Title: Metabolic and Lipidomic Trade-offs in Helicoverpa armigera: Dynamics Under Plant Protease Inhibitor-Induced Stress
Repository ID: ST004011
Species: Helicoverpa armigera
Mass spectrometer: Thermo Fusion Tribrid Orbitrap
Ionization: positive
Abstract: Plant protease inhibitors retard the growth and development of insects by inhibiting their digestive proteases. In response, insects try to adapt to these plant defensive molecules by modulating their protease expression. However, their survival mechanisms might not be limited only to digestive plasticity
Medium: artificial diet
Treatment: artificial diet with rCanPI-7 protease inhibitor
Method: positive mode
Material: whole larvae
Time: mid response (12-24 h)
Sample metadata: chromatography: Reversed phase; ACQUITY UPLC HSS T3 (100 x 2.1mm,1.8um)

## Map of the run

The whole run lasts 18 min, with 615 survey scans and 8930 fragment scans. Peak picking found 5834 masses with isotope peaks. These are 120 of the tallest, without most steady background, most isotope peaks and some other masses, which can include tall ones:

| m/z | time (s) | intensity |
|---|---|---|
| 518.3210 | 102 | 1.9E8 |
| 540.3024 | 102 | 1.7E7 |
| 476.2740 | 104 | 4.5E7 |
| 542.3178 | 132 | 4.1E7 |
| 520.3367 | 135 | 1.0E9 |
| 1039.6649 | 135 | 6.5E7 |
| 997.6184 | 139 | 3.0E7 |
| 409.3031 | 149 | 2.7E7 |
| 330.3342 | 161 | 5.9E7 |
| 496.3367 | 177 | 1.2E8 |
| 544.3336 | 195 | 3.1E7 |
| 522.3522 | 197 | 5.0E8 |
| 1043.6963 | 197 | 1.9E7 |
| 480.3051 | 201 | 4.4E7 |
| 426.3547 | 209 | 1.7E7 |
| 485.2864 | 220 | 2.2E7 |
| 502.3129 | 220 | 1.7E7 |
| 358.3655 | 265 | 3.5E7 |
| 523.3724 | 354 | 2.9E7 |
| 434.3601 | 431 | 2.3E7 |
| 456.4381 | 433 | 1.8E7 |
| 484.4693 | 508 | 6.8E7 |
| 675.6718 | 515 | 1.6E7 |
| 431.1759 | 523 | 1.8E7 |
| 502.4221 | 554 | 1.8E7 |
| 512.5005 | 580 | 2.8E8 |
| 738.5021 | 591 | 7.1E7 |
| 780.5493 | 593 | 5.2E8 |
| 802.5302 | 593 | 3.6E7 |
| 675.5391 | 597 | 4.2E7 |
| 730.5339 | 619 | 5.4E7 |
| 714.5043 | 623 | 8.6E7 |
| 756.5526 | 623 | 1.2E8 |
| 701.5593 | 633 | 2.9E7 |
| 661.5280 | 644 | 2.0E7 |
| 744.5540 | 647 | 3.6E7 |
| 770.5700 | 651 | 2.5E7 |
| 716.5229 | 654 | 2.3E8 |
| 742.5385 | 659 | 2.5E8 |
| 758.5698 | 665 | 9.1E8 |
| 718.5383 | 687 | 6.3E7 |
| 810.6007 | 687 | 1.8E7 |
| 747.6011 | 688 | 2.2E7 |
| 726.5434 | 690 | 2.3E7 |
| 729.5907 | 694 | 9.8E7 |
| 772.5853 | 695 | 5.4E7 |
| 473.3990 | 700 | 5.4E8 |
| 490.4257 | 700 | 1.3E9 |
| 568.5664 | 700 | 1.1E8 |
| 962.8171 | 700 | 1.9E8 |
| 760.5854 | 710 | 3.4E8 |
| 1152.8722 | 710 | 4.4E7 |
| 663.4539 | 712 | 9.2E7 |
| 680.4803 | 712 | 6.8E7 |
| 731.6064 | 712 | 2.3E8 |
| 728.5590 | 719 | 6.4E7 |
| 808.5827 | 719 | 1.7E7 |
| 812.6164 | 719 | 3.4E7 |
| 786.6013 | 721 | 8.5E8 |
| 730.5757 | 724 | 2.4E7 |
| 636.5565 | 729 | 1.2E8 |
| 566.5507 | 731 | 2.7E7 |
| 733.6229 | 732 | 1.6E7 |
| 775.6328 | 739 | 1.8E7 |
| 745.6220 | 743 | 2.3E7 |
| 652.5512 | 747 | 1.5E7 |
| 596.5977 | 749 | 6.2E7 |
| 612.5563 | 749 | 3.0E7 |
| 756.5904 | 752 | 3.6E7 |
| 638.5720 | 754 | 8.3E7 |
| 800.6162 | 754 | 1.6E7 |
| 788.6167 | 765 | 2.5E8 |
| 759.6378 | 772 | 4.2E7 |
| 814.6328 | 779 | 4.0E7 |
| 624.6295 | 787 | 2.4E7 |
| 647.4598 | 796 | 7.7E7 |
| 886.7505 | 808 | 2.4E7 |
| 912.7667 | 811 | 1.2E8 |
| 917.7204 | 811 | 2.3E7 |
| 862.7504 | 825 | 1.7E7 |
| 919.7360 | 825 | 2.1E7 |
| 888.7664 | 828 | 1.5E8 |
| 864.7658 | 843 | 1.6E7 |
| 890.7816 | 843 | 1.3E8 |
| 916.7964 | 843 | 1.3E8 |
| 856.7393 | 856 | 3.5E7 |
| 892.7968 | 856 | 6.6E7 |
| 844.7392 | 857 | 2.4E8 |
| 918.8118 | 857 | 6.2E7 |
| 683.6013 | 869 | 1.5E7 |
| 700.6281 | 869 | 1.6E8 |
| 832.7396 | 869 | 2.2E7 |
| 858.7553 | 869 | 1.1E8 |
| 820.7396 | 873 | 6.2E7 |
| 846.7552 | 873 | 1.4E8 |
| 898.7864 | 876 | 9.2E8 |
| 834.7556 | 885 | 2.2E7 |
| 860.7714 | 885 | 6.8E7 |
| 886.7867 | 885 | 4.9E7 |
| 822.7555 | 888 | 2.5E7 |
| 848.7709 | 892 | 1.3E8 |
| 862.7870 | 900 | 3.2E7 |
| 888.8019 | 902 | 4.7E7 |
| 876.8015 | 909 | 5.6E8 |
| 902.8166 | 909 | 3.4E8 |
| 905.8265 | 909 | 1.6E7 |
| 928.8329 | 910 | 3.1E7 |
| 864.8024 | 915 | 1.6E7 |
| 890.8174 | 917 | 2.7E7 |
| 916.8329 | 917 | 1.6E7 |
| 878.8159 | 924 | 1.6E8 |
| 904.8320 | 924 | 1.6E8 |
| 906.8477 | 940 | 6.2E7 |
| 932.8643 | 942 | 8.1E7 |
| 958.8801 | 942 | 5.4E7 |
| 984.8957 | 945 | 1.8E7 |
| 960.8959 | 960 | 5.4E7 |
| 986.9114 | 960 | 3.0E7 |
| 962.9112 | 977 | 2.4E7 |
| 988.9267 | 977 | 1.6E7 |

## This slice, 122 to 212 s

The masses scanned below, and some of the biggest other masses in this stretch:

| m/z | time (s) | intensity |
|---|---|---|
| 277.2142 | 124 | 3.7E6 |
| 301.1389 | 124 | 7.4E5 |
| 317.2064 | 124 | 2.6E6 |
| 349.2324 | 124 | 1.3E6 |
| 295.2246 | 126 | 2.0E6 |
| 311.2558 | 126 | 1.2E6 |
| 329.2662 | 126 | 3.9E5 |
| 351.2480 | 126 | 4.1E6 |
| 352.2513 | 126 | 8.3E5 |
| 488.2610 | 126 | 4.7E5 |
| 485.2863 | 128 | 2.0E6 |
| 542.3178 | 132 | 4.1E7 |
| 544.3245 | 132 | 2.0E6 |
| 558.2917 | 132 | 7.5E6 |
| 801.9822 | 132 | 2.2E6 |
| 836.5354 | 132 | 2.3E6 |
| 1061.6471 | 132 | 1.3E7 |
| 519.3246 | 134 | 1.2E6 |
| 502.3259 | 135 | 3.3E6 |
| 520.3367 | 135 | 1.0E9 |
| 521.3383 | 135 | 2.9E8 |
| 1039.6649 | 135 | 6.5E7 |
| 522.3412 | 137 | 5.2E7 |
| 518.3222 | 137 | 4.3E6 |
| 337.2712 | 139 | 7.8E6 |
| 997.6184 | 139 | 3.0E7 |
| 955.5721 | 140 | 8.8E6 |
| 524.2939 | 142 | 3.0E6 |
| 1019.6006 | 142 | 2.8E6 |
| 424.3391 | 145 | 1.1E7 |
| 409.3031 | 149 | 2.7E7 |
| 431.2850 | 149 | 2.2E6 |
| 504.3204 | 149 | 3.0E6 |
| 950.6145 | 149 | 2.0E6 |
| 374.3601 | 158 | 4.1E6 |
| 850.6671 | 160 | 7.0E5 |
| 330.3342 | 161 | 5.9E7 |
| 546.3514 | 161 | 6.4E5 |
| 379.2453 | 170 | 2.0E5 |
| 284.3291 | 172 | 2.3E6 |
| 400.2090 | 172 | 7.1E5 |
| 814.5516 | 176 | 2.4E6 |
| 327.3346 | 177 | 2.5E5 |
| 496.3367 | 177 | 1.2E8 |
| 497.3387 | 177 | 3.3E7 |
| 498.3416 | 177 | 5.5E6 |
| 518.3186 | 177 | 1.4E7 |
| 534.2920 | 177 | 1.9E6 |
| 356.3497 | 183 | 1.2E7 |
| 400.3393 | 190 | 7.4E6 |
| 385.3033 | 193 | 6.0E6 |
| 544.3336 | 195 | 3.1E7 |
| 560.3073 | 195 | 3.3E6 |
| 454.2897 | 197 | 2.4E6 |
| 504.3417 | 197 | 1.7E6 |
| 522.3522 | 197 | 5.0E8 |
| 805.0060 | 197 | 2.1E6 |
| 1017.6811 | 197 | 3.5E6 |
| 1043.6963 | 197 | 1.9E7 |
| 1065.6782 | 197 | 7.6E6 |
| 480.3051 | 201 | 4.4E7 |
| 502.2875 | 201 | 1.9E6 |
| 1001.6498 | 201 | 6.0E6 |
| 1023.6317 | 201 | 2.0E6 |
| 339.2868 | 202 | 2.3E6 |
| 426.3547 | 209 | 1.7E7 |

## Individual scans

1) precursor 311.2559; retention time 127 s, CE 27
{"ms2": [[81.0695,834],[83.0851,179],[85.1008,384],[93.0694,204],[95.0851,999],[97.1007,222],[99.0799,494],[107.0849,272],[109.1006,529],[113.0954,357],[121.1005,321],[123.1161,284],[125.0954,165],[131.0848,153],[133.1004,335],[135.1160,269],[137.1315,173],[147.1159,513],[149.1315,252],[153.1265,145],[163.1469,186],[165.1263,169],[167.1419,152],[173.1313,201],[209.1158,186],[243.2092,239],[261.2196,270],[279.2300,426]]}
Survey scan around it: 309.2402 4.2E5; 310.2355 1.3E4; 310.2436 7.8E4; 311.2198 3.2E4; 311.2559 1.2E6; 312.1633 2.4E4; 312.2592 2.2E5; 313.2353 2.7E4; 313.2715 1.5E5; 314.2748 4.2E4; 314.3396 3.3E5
Ion formula C19H35O3+; adduct and structure open. May be an in-source fragment.
Peak assignments: 279.2300 C18H31O2+; 261.2196 C18H29O+; 243.2092 C18H27+; 167.1419 C11H19O+; 165.1263 C11H17O+; 163.1469 C12H19+; 153.1265 C10H17O+; 149.1315 C11H17+; 147.1159 C11H15+; 137.1315 C10H17+; 135.1160 C10H15+; 133.1004 C10H13+; 131.0848 C10H11+; 125.0954 C8H13O+; 123.1161 C9H15+; 121.1005 C9H13+; 113.0954 C7H13O+; 109.1006 C8H13+; 107.0849 C8H11+; 99.0799 C6H11O+; 97.1007 C7H13+; 95.0851 C7H11+; 93.0694 C7H9+; 85.1008 C6H13+; 83.0851 C6H11+; 81.0695 C6H9+

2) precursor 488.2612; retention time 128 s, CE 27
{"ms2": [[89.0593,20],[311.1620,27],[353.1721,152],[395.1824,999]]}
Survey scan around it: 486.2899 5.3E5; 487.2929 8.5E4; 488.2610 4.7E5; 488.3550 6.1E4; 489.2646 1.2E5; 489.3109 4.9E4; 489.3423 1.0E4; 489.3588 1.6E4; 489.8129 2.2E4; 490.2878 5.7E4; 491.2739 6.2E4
Ranked ion formulas (unconfirmed): C25H39NNaO7+, score 0.13; C27H38NO7+, score 0.08. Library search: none.

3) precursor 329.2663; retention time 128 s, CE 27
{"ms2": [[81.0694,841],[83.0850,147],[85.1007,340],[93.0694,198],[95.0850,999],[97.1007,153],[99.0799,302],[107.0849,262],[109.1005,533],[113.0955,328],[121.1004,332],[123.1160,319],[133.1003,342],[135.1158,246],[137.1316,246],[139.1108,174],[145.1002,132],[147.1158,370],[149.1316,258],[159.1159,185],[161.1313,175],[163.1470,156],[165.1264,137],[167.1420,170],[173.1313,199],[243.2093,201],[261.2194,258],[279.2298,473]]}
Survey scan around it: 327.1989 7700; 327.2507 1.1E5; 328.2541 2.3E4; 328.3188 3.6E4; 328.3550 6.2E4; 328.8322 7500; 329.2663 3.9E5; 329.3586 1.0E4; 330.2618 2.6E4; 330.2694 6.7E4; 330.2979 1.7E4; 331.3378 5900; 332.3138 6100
A weak lead: FA 18:1;O2 methyl ester, C19H36O4, [M+H]+. A better scan would help confirm this.
Peak assignments: 279.2298 C18H31O2+; 261.2194 C18H29O+; 243.2093 C18H27+; 173.1313 C13H17+; 167.1420 C11H19O+; 165.1264 C11H17O+; 163.1470 C12H19+; 161.1313 C12H17+; 159.1159 C12H15+; 149.1316 C11H17+; 147.1158 C11H15+; 145.1002 C11H13+; 139.1108 C9H15O+; 137.1316 C10H17+; 135.1158 C10H15+; 133.1003 C10H13+; 123.1160 C9H15+; 121.1004 C9H13+; 113.0955 C7H13O+; 109.1005 C8H13+; 107.0849 C8H11+; 99.0799 C6H11O+; 97.1007 C7H13+; 95.0850 C7H11+; 93.0694 C7H9+; 85.1007 C6H13+; 83.0850 C6H11+; 81.0694 C6H9+

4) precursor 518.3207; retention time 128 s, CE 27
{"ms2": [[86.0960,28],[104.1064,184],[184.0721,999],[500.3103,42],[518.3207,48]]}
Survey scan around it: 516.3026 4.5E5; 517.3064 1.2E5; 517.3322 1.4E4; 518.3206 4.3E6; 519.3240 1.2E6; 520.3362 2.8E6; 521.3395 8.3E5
Ion C26H49NO7P+, likely [M+H]+ of C26H48NO7P; structure open. Class: Glycerophospholipids.
Peak assignments: 518.3207 C26H49NO7P+ precursor; 500.3103 C26H47NO6P+; 184.0721 C5H15NO4P+; 104.1064 C5H14NO+

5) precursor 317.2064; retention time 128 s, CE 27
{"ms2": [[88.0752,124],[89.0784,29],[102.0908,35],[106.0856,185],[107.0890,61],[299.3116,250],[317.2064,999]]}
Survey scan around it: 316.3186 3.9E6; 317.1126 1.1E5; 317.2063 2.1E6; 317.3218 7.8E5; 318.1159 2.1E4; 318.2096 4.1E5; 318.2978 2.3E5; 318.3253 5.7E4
Ion formula probably C18H30NaO3+. Another ion of the same compound would help confirm this.

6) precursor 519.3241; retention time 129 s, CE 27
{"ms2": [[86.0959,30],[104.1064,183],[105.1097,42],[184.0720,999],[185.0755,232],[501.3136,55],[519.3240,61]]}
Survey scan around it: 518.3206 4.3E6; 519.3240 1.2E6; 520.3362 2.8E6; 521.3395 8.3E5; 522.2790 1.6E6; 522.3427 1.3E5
A weak lead: LPC 18:3, C26H48NO7P, [M+H]+. What was isolated is the M+1 isotope of that ion.

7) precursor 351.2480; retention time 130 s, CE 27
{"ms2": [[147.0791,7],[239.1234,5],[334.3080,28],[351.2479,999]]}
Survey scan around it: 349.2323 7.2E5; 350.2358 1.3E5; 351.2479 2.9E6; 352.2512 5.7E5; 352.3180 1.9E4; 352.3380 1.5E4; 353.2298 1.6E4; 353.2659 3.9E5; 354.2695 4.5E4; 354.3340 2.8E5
Elutes with scan 3, and together they fit one molecule, C19H36O4, as [M+H]+ there and [M+Na]+ here. The ion is then C19H36NaO4+.

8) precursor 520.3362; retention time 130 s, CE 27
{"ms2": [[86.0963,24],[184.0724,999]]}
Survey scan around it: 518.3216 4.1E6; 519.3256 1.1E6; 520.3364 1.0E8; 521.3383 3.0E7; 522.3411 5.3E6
A weak lead: LPC 18:2, C26H50NO7P, [M+H]+.
Peak assignments: 184.0724 C5H15NO4P+

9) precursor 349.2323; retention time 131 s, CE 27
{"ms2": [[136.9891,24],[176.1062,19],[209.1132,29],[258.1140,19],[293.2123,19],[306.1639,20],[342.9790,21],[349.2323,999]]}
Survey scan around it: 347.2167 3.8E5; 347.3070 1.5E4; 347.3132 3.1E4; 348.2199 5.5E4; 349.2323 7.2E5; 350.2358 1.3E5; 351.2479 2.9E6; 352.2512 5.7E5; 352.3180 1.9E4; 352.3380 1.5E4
Ion formula probably C19H34NaO4+. A better scan would help confirm this.

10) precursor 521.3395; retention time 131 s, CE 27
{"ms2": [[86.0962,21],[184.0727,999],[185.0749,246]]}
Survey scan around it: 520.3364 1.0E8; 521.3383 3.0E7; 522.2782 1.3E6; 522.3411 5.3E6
Probably LPC 18:2, C26H50NO7P, as [M+H]+. What was isolated is the M+1 isotope of that ion.

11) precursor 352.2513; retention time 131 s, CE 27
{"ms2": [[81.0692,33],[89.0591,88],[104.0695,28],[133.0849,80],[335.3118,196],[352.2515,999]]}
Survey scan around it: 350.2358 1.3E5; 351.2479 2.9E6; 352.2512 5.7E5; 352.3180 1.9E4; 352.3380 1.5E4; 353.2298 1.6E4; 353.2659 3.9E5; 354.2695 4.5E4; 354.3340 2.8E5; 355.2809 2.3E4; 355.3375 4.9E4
Low-mass fragments fit 104.0695 C4H10NO2+, 89.0591 C4H9O2+, 81.0692 C6H9+. Often a marker: 89.0591 (polyethylene glycol unit); isomers are possible. Formula: undetermined. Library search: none.

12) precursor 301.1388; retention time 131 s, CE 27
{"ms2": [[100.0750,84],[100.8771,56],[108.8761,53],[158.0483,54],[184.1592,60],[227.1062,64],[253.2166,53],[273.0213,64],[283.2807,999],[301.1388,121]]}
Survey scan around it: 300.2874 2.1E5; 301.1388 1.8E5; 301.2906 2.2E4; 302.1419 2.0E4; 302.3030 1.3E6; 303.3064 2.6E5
Ion formula probably C16H22NaO4+. Another ion of the same compound would help confirm this. Some main peaks are unassigned, so the spectrum may be mixed.

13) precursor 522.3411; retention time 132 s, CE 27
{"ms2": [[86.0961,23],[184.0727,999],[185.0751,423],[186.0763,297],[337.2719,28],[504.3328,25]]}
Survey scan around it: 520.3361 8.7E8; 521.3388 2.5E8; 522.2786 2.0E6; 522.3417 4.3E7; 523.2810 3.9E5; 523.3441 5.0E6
A weak lead: LPC 18:2, C26H50NO7P, [M+H]+. What was isolated is the M+2 isotope of that ion.

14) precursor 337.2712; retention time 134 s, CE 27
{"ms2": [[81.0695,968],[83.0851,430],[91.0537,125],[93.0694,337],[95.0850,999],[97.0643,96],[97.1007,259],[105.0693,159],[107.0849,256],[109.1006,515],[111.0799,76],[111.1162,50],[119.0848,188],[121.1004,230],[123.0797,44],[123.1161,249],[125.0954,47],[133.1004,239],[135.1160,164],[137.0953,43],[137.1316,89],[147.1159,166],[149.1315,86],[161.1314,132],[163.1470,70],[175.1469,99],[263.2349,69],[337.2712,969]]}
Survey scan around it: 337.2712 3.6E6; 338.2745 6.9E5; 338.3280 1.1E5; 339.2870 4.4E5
A weak lead: MG 18:2, C21H38O4, [M+H-H2O]+.
Peak assignments: 337.2712 C21H37O3+ precursor; 263.2349 C18H31O+; 175.1469 C13H19+; 163.1470 C12H19+; 161.1314 C12H17+; 149.1315 C11H17+; 147.1159 C11H15+; 137.1316 C10H17+; 137.0953 C9H13O+; 135.1160 C10H15+; 133.1004 C10H13+; 125.0954 C8H13O+; 123.1161 C9H15+; 123.0797 C8H11O+; 121.1004 C9H13+; 119.0848 C9H11+; 111.1162 C8H15+; 111.0799 C7H11O+; 109.1006 C8H13+; 107.0849 C8H11+; 105.0693 C8H9+; 97.1007 C7H13+; 97.0643 C6H9O+; 95.0850 C7H11+; 93.0694 C7H9+; 91.0537 C7H7+; 83.0851 C6H11+; 81.0695 C6H9+

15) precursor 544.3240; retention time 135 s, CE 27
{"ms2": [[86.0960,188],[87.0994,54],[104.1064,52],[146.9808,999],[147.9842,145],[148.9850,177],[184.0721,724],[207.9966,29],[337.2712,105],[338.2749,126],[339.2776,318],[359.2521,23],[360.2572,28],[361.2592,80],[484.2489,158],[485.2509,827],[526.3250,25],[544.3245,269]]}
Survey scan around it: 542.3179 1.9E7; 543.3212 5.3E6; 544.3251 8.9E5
Mass differences fit C3H9N to 485.2509. Low-mass fragments fit 104.1064 C5H14NO+, 86.0960 C5H12N+. Formula: undetermined. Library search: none.

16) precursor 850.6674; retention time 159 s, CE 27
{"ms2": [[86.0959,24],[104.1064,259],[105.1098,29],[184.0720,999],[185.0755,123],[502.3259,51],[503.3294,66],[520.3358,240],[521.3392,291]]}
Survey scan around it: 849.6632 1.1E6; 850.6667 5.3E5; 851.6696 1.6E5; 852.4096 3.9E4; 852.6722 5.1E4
[M+H]+ of PC O-42:5, C50H92NO7P (rule-based lipid annotation).
Peak assignments: 521.3392 C30H50O5P+; 520.3358 C26H51NO7P+; 502.3259 C26H49NO6P+; 184.0720 C5H15NO4P+; 104.1064 C5H14NO+

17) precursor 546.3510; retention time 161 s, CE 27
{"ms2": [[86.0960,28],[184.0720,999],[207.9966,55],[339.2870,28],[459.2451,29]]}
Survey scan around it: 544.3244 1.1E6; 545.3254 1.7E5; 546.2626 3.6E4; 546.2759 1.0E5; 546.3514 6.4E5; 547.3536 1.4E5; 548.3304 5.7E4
Ion formula C28H53NO7P+; adduct and structure open.
Peak assignments: 184.0720 C5H15NO4P+

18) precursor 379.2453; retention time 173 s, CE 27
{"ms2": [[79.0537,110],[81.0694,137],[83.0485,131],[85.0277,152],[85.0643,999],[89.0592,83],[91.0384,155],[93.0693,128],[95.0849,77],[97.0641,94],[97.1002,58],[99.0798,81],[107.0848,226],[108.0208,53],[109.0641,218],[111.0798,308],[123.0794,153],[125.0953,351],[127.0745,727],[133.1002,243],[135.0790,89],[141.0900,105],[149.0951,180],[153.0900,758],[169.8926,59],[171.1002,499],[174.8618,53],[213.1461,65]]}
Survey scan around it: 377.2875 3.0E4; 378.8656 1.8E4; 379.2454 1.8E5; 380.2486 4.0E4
Ion C22H35O5+, likely [M+H]+ of C22H34O5; structure open.
Peak assignments: 213.1461 C12H21O3+; 171.1002 C9H15O3+; 153.0900 C9H13O2+; 149.0951 C10H13O+; 141.0900 C8H13O2+; 135.0790 C9H11O+; 133.1002 C10H13+; 127.0745 C7H11O2+; 125.0953 C8H13O+; 123.0794 C8H11O+; 111.0798 C7H11O+; 109.0641 C7H9O+; 107.0848 C8H11+; 99.0798 C6H11O+; 97.1002 C7H13+; 97.0641 C6H9O+; 95.0849 C7H11+; 93.0693 C7H9+; 91.0384 C3H7O3+; 85.0643 C5H9O+; 85.0277 C4H5O2+; 83.0485 C5H7O+; 81.0694 C6H9+; 79.0537 C6H7+

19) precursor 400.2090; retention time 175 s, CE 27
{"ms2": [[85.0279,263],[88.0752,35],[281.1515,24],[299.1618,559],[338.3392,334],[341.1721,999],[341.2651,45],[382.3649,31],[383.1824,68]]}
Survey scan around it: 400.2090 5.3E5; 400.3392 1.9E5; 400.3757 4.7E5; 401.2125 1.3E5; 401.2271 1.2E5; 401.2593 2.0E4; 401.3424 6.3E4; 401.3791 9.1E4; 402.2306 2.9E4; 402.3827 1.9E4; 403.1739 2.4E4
Ion C23H30NO5+, likely [M+NH4]+ of C23H26O5; structure open.
Peak assignments: 383.1824 C23H27O5+; 341.1721 C21H25O4+; 299.1618 C19H23O3+; 85.0279 C4H5O2+
Structure candidates for C23H26O5 [M+NH4]+, most likely first: CC(=O)Oc1c2c(c3ccc4c(c3c1OC(C)=O)CCCC4(C)C)OCC2C: 21%; CC(=O)Oc1c2c(c3ccc4c(c3c1OC(C)=O)CCCC4(C)C)OC(C)C2: 12%; something else: 67%

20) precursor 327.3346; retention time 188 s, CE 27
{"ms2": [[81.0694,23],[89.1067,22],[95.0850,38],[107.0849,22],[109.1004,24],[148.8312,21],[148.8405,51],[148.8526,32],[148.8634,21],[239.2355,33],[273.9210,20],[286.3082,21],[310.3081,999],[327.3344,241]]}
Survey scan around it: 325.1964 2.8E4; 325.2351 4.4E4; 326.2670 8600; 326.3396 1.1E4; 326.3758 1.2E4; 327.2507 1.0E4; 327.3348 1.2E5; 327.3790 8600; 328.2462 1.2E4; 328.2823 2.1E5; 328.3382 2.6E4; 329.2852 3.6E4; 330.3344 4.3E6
Ion C20H43N2O+, likely [M+H]+ of C20H42N2O; structure open.
Peak assignments: 327.3344 C20H43N2O+ precursor; 310.3081 C20H40NO+
Structure candidates for C20H42N2O [M+H]+, most likely first: palmitoylputrescine, CCCCCCCCCCCCCCCC(=O)NCCCCN: 12%; something else: 88%

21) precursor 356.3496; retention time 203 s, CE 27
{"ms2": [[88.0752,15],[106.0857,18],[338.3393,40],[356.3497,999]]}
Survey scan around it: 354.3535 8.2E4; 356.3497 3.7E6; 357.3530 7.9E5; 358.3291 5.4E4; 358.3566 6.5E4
[M+H]+ of C22H45NO2; a weak lead is n-oleyldiethanolamine, CCCCCCCCC=CCCCCCCCCN(CCO)CCO or something close to it.
Peak assignments: 356.3497 C22H46NO2+ precursor; 338.3393 C22H44NO+; 106.0857 C4H12NO2+; 88.0752 C4H10NO+

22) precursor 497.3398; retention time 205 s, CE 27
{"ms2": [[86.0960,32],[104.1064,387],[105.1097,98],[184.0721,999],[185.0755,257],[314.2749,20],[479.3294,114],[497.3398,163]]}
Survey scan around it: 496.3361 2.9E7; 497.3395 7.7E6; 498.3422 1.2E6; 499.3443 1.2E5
Ion formula probably C24H51NO7P+. Class: Glycerophospholipids. What was isolated is the M+1 isotope of that ion.

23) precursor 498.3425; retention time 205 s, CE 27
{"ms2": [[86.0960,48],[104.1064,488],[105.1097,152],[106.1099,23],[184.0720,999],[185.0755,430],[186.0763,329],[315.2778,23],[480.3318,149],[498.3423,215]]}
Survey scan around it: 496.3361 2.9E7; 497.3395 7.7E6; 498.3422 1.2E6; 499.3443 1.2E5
Mass differences fit H2O to 480.3318. Low-mass fragments fit 104.1064 C5H14NO+. Often a marker: 104.1064 (choline); isomers are possible. Formula: undetermined. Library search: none.

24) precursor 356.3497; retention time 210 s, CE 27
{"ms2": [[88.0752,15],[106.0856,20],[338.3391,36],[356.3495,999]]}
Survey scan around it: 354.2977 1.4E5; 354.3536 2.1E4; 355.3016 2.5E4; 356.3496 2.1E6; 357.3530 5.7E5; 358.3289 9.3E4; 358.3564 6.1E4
[M+H]+ of C22H45NO2; a weak lead is n-oleyldiethanolamine, CCCCCCCCC=CCCCCCCCCN(CCO)CCO or something close to it.
Peak assignments: 356.3495 C22H46NO2+ precursor; 338.3391 C22H44NO+; 106.0856 C4H12NO2+; 88.0752 C4H10NO+

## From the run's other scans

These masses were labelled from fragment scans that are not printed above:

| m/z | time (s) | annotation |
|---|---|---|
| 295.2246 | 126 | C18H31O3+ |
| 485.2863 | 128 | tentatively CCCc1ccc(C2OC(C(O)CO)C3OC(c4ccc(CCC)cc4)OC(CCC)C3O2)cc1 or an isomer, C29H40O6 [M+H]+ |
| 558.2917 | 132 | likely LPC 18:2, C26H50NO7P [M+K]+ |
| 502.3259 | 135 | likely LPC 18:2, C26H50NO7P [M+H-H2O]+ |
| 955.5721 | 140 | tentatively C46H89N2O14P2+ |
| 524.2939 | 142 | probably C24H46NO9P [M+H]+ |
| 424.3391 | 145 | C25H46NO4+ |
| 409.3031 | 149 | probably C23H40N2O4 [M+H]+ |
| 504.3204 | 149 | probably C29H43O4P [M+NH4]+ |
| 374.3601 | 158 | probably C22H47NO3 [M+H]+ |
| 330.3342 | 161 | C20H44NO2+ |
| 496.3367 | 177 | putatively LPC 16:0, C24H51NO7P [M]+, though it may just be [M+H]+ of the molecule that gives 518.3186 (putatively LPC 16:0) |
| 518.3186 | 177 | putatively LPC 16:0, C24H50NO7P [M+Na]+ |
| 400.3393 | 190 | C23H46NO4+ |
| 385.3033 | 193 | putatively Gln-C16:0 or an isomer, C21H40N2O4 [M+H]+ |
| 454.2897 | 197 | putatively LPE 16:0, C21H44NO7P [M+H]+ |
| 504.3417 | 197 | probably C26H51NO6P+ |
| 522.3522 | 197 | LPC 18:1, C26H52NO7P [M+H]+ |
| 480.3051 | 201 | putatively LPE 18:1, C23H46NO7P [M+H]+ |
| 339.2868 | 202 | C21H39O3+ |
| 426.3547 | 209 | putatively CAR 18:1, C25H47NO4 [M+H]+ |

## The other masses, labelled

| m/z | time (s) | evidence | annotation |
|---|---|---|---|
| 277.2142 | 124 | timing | probably [M+H-H2O]+ of the molecule that gives 295.2246 (C18H30O3) |
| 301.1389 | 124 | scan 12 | tentatively C16H22NaO4+ (the spectrum may be mixed) |
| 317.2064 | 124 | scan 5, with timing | probably [M+Na]+ of the molecule that gives 295.2246 (C18H30O3) |
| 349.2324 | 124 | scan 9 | tentatively C19H34NaO4+ |
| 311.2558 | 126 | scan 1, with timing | probably [M+H-H2O]+ of the molecule that gives 329.2662 (tentatively FA 18:1;O2 methyl ester) |
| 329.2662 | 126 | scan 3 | tentatively FA 18:1;O2 methyl ester, C19H36O4 [M+H]+ |
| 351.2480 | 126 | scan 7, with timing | probably [M+Na]+ of the molecule that gives 329.2662 (tentatively FA 18:1;O2 methyl ester) |
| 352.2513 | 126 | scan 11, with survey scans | probably an isotope peak of 351.2480 |
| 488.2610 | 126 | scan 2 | unknown |
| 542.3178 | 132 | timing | probably [M+Na]+ of the molecule that gives 558.2917 (likely LPC 18:2) |
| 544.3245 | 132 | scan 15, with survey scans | probably an isotope peak of 542.3178 |
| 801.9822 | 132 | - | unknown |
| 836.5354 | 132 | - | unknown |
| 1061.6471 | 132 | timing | probably [2M+Na]+ of the molecule that gives 558.2917 (likely LPC 18:2) |
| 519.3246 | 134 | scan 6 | perhaps an isotope peak of C26H49NO7P+ |
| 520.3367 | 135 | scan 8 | tentatively LPC 18:2, C26H50NO7P [M+H]+ |
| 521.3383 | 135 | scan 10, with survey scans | probably an isotope peak of 520.3367 |
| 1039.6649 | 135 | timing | probably [2M+H]+ of the molecule that gives 520.3367 (tentatively LPC 18:2) |
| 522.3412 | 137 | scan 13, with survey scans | probably an isotope peak of 520.3367 |
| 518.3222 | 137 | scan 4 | probably C26H48NO7P [M+H]+ |
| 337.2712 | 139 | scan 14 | tentatively MG 18:2, C21H38O4 [M+H-H2O]+ |
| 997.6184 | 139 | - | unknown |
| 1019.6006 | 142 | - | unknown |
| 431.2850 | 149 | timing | probably [M+Na]+ of the molecule that gives 409.3031 (C23H40N2O4) |
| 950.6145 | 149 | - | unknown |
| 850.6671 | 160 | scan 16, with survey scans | probably an isotope peak of 849.6635, and not the ion that its scan alone suggests |
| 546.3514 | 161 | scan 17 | C28H53NO7P+ |
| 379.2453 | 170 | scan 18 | probably C22H34O5 [M+H]+ |
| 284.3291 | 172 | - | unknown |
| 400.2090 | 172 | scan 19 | probably C23H26O5 [M+NH4]+ |
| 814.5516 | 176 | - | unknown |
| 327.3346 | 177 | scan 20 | probably C20H42N2O [M+H]+ |
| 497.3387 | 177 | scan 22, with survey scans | probably an isotope peak of 496.3367 |
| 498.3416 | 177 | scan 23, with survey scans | probably an isotope peak of 496.3367 |
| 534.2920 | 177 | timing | probably [M+K]+ of the molecule that gives 518.3186 (putatively LPC 16:0) |
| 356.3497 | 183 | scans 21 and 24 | tentatively n-oleyldiethanolamine or an isomer, C22H45NO2 [M+H]+, usually a lab contaminant |
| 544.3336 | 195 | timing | probably [M+Na]+ of the molecule that gives 522.3522 (LPC 18:1) |
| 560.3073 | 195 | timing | probably [M+K]+ of the molecule that gives 522.3522 (LPC 18:1) |
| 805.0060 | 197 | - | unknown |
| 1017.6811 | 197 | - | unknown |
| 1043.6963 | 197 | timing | probably [2M+H]+ of the molecule that gives 522.3522 (LPC 18:1) |
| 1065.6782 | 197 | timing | probably [2M+Na]+ of the molecule that gives 522.3522 (LPC 18:1) |
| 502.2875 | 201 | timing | probably [M+Na]+ of the molecule that gives 480.3051 (putatively LPE 18:1) |
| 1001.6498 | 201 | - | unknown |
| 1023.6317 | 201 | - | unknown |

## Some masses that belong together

- At 126 s, 3 masses probably come from one molecule, tentatively FA 18:1;O2 methyl ester (C19H36O4): 329.2662 [M+H]+, 351.2480 [M+Na]+ and 311.2558 [M+H-H2O]+.
- At 126 s, 3 masses probably come from one molecule, C18H30O3: 295.2246 [M+H]+, 317.2064 [M+Na]+ and 277.2142 [M+H-H2O]+.
- At 132 s, 3 masses probably come from one molecule, likely LPC 18:2 (C26H50NO7P): 558.2917 [M+K]+, 542.3178 [M+Na]+ and 1061.6471 [2M+Na]+.
- At 135 s, 2 masses probably come from one molecule, tentatively LPC 18:2 (C26H50NO7P): 520.3367 [M+H]+ and 1039.6649 [2M+H]+.
- At 149 s, 2 masses probably come from one molecule, C23H40N2O4: 409.3031 [M+H]+ and 431.2850 [M+Na]+.
- At 177 s, 2 masses probably come from one molecule, putatively LPC 16:0 (C24H50NO7P): 518.3186 [M+Na]+ and 534.2920 [M+K]+.
- At 197 s, 5 masses probably come from one molecule, LPC 18:1 (C26H52NO7P): 522.3522 [M+H]+, 544.3336 [M+Na]+, 560.3073 [M+K]+, 1043.6963 [2M+H]+ and 1065.6782 [2M+Na]+.
- At 201 s, 2 masses probably come from one molecule, putatively LPE 18:1 (C23H46NO7P): 480.3051 [M+H]+ and 502.2875 [M+Na]+.